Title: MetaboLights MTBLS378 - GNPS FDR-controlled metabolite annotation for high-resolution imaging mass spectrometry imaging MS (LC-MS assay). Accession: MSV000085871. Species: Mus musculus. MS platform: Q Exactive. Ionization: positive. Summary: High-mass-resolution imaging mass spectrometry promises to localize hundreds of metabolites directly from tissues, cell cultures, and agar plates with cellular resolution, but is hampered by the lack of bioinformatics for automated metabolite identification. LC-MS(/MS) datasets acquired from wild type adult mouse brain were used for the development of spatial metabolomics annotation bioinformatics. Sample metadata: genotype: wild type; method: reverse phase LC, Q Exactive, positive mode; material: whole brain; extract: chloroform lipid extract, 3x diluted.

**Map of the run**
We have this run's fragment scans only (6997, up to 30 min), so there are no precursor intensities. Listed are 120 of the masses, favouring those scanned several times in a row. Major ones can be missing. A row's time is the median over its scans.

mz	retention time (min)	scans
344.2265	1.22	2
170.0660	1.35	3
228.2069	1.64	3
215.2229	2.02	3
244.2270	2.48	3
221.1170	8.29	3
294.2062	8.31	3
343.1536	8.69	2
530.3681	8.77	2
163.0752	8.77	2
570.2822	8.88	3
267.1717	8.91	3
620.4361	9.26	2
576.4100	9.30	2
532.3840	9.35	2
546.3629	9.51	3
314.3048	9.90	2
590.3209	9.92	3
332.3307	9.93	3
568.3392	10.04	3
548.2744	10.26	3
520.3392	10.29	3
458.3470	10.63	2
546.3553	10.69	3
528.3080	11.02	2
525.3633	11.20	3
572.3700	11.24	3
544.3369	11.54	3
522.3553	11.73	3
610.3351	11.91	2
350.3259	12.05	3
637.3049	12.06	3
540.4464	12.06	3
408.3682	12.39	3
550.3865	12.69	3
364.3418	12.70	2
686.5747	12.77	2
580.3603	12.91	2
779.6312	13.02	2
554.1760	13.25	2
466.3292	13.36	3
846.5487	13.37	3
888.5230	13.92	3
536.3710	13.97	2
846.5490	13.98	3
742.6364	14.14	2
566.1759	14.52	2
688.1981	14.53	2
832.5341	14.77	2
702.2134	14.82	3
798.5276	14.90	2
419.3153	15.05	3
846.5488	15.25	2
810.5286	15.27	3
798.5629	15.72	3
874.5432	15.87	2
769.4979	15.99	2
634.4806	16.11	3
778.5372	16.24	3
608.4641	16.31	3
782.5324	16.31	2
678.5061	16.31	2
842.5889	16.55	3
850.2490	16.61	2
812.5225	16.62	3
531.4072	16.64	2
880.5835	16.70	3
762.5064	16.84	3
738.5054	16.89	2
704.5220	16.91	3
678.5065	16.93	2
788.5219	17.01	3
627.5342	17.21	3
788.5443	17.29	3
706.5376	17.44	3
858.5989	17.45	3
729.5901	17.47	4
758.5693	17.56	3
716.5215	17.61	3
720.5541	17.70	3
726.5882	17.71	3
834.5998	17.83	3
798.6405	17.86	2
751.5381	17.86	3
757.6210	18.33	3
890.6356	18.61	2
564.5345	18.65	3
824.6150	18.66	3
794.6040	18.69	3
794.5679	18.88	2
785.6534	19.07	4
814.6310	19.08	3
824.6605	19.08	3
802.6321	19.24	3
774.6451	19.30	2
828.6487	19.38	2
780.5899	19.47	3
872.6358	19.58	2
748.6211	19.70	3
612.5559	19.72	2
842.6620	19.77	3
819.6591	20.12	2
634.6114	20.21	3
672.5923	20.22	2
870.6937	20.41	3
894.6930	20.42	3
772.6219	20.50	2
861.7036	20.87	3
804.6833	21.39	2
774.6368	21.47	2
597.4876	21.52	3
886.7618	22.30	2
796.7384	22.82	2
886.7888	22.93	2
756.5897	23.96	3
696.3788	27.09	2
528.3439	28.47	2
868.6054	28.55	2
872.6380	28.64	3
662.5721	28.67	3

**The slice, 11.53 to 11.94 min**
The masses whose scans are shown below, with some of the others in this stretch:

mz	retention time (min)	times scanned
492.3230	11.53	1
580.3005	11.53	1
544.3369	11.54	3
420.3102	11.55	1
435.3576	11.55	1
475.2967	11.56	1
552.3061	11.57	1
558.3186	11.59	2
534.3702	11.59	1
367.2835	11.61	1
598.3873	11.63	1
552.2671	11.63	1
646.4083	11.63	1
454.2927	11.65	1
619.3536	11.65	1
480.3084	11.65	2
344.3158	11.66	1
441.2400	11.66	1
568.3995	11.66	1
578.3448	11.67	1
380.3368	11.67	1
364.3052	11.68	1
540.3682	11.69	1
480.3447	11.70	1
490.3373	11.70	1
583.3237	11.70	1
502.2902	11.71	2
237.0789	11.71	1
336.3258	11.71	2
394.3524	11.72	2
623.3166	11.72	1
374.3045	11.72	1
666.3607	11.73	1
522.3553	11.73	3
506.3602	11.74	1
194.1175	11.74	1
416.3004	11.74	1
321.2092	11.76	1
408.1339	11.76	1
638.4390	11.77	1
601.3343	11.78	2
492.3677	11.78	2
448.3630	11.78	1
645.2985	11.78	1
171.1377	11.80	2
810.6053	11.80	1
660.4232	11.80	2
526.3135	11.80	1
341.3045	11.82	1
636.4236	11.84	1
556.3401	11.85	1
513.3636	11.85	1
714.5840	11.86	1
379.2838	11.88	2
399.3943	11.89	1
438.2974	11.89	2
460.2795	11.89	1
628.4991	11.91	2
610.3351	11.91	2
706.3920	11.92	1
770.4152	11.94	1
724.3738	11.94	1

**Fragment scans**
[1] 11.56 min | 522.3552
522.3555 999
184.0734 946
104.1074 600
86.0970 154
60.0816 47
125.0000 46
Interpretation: [M+H]+ of LPC 18:1, C26H52NO7P (rule-based lipid annotation).
Peaks:
60.0816 = C3H10N+
86.0970 = C5H12N+
104.1074 = C5H14NO+
125.0000 = C2H6O4P+
522.3555 = C26H53NO7P+ (precursor)

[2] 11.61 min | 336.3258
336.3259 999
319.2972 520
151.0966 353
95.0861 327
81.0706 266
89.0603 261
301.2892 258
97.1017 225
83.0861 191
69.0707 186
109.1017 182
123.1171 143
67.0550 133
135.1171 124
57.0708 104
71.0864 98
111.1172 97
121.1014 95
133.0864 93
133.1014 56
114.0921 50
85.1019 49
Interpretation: Ion formula probably C22H42NO+. (p = 0.52).
Peaks:
57.0708 = C4H9+
67.0550 = C5H7+
69.0707 = C5H9+
71.0864 = C5H11+
81.0706 = C6H9+
83.0861 = C6H11+
85.1019 = C6H13+
95.0861 = C7H11+
97.1017 = C7H13+
109.1017 = C8H13+
111.1172 = C8H15+
114.0921 = C6H12NO+
121.1014 = C9H13+
123.1171 = C9H15+
133.1014 = C10H13+
135.1171 = C10H15+
301.2892 = C22H37+ (loss of H2O + NH3)
336.3259 = C22H42NO+ (precursor)

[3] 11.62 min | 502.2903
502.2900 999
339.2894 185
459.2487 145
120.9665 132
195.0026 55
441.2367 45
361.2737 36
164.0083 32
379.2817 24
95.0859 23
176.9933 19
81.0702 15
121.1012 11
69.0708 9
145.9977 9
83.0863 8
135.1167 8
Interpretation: Likely formula C23H46NO7P ([M+Na]+, ion C23H46NNaO7P+). (p = 0.97). Class: Glycerophospholipids.
Peaks:
69.0708 = C5H9+
81.0702 = C6H9+
83.0863 = C6H11+
95.0859 = C7H11+
121.1012 = C9H13+
135.1167 = C10H15+
145.9977 = C2H6NNaO3P+
164.0083 = C2H8NNaO4P+
176.9933 = C3H7NaO5P+
361.2737 = C21H38NaO3+
459.2487 = C21H41NaO7P+ (loss of C2H5N)
502.2900 = C23H46NNaO7P+ (precursor)

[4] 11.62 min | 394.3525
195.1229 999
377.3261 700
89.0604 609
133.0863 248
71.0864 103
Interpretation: Likely formula C21H44O5 ([M+NH4]+, ion C21H48NO5+). (p = 0.96). Class: Organooxygen compounds.
Peaks:
71.0864 = C5H11+
195.1229 = C8H19O5+
377.3261 = C21H45O5+ (loss of NH3)

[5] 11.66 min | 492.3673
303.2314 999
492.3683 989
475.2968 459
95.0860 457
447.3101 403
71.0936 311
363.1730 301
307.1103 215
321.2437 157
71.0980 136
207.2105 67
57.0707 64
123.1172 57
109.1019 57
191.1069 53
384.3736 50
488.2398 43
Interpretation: Mass differences fit C2H7N to 447.3101. Fragments with one fitting formula: 123.1172 C9H15+, 109.1019 C8H13+, 95.0860 C7H11+, 57.0707 C4H9+. No formula scored well. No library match.

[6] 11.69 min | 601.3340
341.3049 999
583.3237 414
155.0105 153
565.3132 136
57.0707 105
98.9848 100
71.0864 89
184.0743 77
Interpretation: Ion formula C27H54O12P+; adduct and structure open.

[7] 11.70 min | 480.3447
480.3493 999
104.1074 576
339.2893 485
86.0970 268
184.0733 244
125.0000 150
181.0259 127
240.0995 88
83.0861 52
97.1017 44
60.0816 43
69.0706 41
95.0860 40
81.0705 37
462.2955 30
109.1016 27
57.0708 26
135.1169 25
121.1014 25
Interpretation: Probably LPC O-16:1, C24H50NO6P, as [M+H]+. (p = 0.84).
Peaks:
57.0708 = C4H9+
60.0816 = C3H10N+
69.0706 = C5H9+
81.0705 = C6H9+
83.0861 = C6H11+
86.0970 = C5H12N+
95.0860 = C7H11+
97.1017 = C7H13+
104.1074 = C5H14NO+
109.1016 = C8H13+
121.1014 = C9H13+
125.0000 = C2H6O4P+
135.1169 = C10H15+
181.0259 = C5H10O5P+
480.3493 = C24H51NO6P+ (precursor)

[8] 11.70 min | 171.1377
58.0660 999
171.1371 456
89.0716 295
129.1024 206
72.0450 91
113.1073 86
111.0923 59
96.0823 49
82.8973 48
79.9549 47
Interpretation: Fragments with one fitting formula: 113.1073 C6H13N2+, 111.0923 C6H11N2+. No formula scored well. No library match.

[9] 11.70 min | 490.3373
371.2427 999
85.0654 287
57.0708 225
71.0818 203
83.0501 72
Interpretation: Likely formula C25H44O8 ([M+NH4]+, ion C25H48NO8+).

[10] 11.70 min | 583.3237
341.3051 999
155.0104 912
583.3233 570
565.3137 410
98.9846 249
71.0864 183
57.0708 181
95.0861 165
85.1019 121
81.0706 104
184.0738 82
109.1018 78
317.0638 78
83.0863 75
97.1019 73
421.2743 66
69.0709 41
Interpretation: Probably LPI 18:0, C27H53O12P, as [M+H-H2O]+. (p = 0.80).
Peaks:
57.0708 = C4H9+
69.0709 = C5H9+
71.0864 = C5H11+
81.0706 = C6H9+
83.0863 = C6H11+
85.1019 = C6H13+
95.0861 = C7H11+
97.1019 = C7H13+
98.9846 = H4O4P+
109.1018 = C8H13+
155.0104 = C3H8O5P+
317.0638 = C9H18O10P+
341.3051 = C21H41O3+
421.2743 = C21H42O6P+
565.3137 = C27H50O10P+ (loss of H2O)
583.3233 = C27H52O11P+ (precursor)

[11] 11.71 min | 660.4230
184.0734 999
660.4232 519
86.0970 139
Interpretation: Ion formula probably C32H64NNaO9P+. Another ion of the same compound would help confirm this. (p = 0.79).
Peaks:
86.0970 = C5H12N+
660.4232 = C32H64NNaO9P+ (precursor)

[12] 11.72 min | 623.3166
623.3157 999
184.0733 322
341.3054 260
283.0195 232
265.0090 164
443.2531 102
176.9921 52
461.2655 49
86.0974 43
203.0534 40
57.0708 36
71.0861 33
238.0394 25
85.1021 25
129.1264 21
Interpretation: Mass differences fit C6H10O5 to 461.2655. Fragments with one fitting formula: 86.0974 C5H12N+, 85.1021 C6H13+, 71.0861 C5H11+. No formula scored well. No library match.

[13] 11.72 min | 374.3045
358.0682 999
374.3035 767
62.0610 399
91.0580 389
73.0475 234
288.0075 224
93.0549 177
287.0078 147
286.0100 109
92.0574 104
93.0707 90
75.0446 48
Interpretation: Fragments with one fitting formula: 93.0707 C7H9+, 93.0549 C3H9O3+, 62.0610 C2H8NO+. No formula scored well. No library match.

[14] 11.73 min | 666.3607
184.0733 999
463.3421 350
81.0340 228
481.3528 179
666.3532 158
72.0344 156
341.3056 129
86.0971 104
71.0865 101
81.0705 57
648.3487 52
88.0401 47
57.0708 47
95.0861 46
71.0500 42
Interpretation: A weak lead: PS 25:2;O2, C31H56NO12P, [M+H]+. (p = 0.81).
Peaks:
57.0708 = C4H9+
71.0500 = C4H7O+
71.0865 = C5H11+
81.0340 = C5H5O+
81.0705 = C6H9+
86.0971 = C5H12N+
88.0401 = C3H6NO2+
95.0861 = C7H11+
341.3056 = C21H41O3+
463.3421 = C28H47O5+
481.3528 = C28H49O6+

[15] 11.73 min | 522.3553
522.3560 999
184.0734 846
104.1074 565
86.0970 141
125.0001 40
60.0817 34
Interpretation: LPC 18:1, C26H52NO7P, [M+H]+; lysophosphatidylcholine by its class-specific fragments.
Peaks:
60.0817 = C3H10N+
86.0970 = C5H12N+
104.1074 = C5H14NO+
125.0001 = C2H6O4P+
522.3560 = C26H53NO7P+ (precursor)

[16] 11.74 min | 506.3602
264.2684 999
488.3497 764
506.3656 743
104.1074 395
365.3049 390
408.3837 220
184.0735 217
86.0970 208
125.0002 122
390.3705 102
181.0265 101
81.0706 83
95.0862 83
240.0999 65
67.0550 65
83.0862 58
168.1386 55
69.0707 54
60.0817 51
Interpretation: Fragments with one fitting formula: 104.1074 C5H14NO+, 95.0862 C7H11+, 86.0970 C5H12N+, 83.0862 C6H11+, 81.0706 C6H9+, 69.0707 C5H9+, 67.0550 C5H7+, 60.0817 C3H10N+. No formula scored well. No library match.

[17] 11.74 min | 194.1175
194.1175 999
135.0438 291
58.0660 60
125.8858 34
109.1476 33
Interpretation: Likely formula C11H15NO2 ([M+H]+, ion C11H16NO2+). (p = 0.90).
Peaks:
58.0660 = C3H8N+
135.0438 = C8H7O2+ (loss of C3H9N)
194.1175 = C11H16NO2+ (precursor)
Structure candidates for C11H15NO2 [M+H]+, most likely first:
1,3-Benzodioxolylbutanamine, CCC(N)Cc1ccc2c(c1)OCO2 (0.12)
CNC(C)Cc1cccc(C(=O)O)c1 (in silico) (0.07)
3-[[ethyl(methyl)amino]methyl]benzoic acid, CCN(C)Cc1cccc(C(=O)O)c1 (0.03)
not listed (0.78)

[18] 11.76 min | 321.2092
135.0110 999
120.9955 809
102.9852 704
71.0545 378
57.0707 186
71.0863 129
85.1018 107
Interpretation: Likely formula C16H32O4S ([M+H]+, ion C16H33O4S+). (p = 0.96).
Peaks:
57.0707 = C4H9+
71.0863 = C5H11+
85.1018 = C6H13+
102.9852 = C3H3O2S+
120.9955 = C3H5O3S+
135.0110 = C4H7O3S+
Structure candidates for C16H32O4S [M+H]+, most likely first:
CCCCCCCCCCCCS(=O)(=O)CCC(=O)OC (in silico) (0.14)
not listed (0.86)

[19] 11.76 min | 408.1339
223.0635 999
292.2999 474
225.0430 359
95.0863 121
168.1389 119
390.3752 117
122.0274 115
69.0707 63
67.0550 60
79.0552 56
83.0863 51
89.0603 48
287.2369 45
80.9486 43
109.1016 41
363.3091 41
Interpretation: Fragments with one fitting formula: 168.1389 C10H18NO+, 95.0863 C7H11+, 83.0863 C6H11+, 69.0707 C5H9+, 67.0550 C5H7+. No formula scored well. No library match.

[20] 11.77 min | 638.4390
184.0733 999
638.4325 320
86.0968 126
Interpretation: Ion formula C32H65NO9P+; adduct and structure open. (p = 0.98). Class: Glycerophospholipids.
Peaks:
86.0968 = C5H12N+

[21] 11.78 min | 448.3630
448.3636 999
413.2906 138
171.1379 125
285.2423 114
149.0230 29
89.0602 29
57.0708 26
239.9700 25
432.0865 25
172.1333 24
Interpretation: Ion formula probably C24H50NO6+.

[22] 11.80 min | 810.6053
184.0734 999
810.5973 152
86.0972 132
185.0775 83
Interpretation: Likely formula C46H84NO8P ([M+H]+, ion C46H85NO8P+). (p = 0.93).
Peaks:
86.0972 = C5H12N+
810.5973 = C46H85NO8P+ (precursor)

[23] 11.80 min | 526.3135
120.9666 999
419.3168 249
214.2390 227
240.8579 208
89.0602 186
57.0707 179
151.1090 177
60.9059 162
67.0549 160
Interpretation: Fragments with one fitting formula: 89.0602 C4H9O2+, 67.0549 C5H7+, 57.0707 C4H9+. No formula scored well. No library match.

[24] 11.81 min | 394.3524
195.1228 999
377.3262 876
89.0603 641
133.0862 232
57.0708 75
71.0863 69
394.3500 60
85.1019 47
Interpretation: Likely formula C21H44O5 ([M+NH4]+, ion C21H48NO5+). (p = 0.96). Class: Organooxygen compounds.
Peaks:
57.0708 = C4H9+
71.0863 = C5H11+
85.1019 = C6H13+
195.1228 = C8H19O5+
377.3262 = C21H45O5+ (loss of NH3)
394.3500 = C21H48NO5+ (precursor)

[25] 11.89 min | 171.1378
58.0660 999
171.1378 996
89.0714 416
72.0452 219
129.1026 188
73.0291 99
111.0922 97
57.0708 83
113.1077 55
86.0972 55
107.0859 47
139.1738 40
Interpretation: Fragments with one fitting formula: 129.1026 C6H13N2O+, 113.1077 C6H13N2+, 111.0922 C6H11N2+, 73.0291 C3H5O2+, 57.0708 C4H9+. No formula scored well. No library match.

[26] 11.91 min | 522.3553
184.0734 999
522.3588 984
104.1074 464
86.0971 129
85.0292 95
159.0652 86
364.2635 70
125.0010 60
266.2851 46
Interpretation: Lipid: LPC 18:1 (C26H52NO7P, [M+H]+).
Peaks:
85.0292 = C4H5O2+
86.0971 = C5H12N+
104.1074 = C5H14NO+
125.0010 = C2H6O4P+
159.0652 = C7H11O4+
266.2851 = C18H36N+
364.2635 = C18H39NO4P+
522.3588 = C26H53NO7P+ (precursor)

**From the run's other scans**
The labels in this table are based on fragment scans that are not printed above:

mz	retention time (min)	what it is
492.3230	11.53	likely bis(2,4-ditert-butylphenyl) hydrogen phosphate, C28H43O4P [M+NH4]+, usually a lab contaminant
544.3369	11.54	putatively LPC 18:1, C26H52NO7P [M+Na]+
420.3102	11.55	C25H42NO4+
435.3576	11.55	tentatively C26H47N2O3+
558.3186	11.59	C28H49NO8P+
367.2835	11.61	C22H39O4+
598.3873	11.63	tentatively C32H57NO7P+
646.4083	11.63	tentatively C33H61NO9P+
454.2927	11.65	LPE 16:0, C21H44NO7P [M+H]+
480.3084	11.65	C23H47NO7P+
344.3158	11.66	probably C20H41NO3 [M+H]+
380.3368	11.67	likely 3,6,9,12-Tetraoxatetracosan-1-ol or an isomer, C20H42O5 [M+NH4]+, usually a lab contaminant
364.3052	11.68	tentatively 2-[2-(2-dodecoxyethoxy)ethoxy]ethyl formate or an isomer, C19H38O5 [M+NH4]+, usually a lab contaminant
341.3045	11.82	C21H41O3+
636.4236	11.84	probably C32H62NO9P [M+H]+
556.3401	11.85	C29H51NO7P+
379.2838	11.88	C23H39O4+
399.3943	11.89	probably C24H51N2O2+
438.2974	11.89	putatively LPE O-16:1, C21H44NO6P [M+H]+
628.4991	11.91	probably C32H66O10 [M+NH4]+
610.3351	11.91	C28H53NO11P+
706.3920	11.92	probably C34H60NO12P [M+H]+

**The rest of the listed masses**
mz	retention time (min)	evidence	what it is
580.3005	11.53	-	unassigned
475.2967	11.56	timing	probably [M+H]+ of the molecule that gives 492.3230 (C28H43O4P), usually a lab contaminant
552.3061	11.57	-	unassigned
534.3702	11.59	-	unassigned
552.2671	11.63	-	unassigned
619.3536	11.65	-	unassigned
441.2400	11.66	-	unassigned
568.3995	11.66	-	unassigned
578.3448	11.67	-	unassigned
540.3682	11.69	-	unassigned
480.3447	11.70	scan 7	likely LPC O-16:1, C24H50NO6P [M+H]+
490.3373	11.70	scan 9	probably C25H44O8 [M+NH4]+
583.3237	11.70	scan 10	likely LPI 18:0, C27H53O12P [M+H-H2O]+
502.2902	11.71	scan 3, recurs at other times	probably C23H46NO7P [M+Na]+ (perhaps background, or a peak's tail)
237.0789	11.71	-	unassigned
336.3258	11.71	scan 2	tentatively C22H42NO+
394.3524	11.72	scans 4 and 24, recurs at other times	probably C21H44O5 [M+NH4]+ (perhaps background, or a peak's tail)
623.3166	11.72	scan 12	unassigned
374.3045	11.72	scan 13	unassigned
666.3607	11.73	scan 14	tentatively PS 25:2;O2, C31H56NO12P [M+H]+
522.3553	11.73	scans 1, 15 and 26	LPC 18:1, C26H52NO7P [M+H]+
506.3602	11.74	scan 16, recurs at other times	unassigned (perhaps background, or a peak's tail)
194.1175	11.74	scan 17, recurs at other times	probably C11H15NO2 [M+H]+ (perhaps background, or a peak's tail)
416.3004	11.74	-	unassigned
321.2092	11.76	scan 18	probably C16H32O4S [M+H]+
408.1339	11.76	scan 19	unassigned
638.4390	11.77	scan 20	C32H65NO9P+
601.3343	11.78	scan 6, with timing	probably [M+H]+ of the molecule that gives 583.3237 (likely LPI 18:0)
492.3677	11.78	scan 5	unassigned
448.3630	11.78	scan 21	tentatively C24H50NO6+
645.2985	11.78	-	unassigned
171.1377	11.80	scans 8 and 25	unassigned
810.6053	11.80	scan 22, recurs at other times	probably C46H84NO8P [M+H]+ (perhaps background, or a peak's tail)
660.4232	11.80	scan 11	tentatively C32H64NNaO9P+
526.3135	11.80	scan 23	unassigned
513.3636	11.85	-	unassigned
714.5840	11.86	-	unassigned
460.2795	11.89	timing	probably [M+Na]+ of the molecule that gives 438.2974 (putatively LPE O-16:1)
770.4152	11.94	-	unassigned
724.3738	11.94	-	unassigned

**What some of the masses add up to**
- At 11.53 min, 2 masses probably come from one molecule, likely bis(2,4-ditert-butylphenyl) hydrogen phosphate (C28H43O4P), usually a lab contaminant: 492.3230 [M+NH4]+ and 475.2967 [M+H]+.
- At 11.70 min, 2 masses probably come from one molecule, likely LPI 18:0 (C27H53O12P): 583.3237 [M+H-H2O]+ and 601.3343 [M+H]+.
- At 11.89 min, 2 masses probably come from one molecule, putatively LPE O-16:1 (C21H44NO6P): 438.2974 [M+H]+ and 460.2795 [M+Na]+.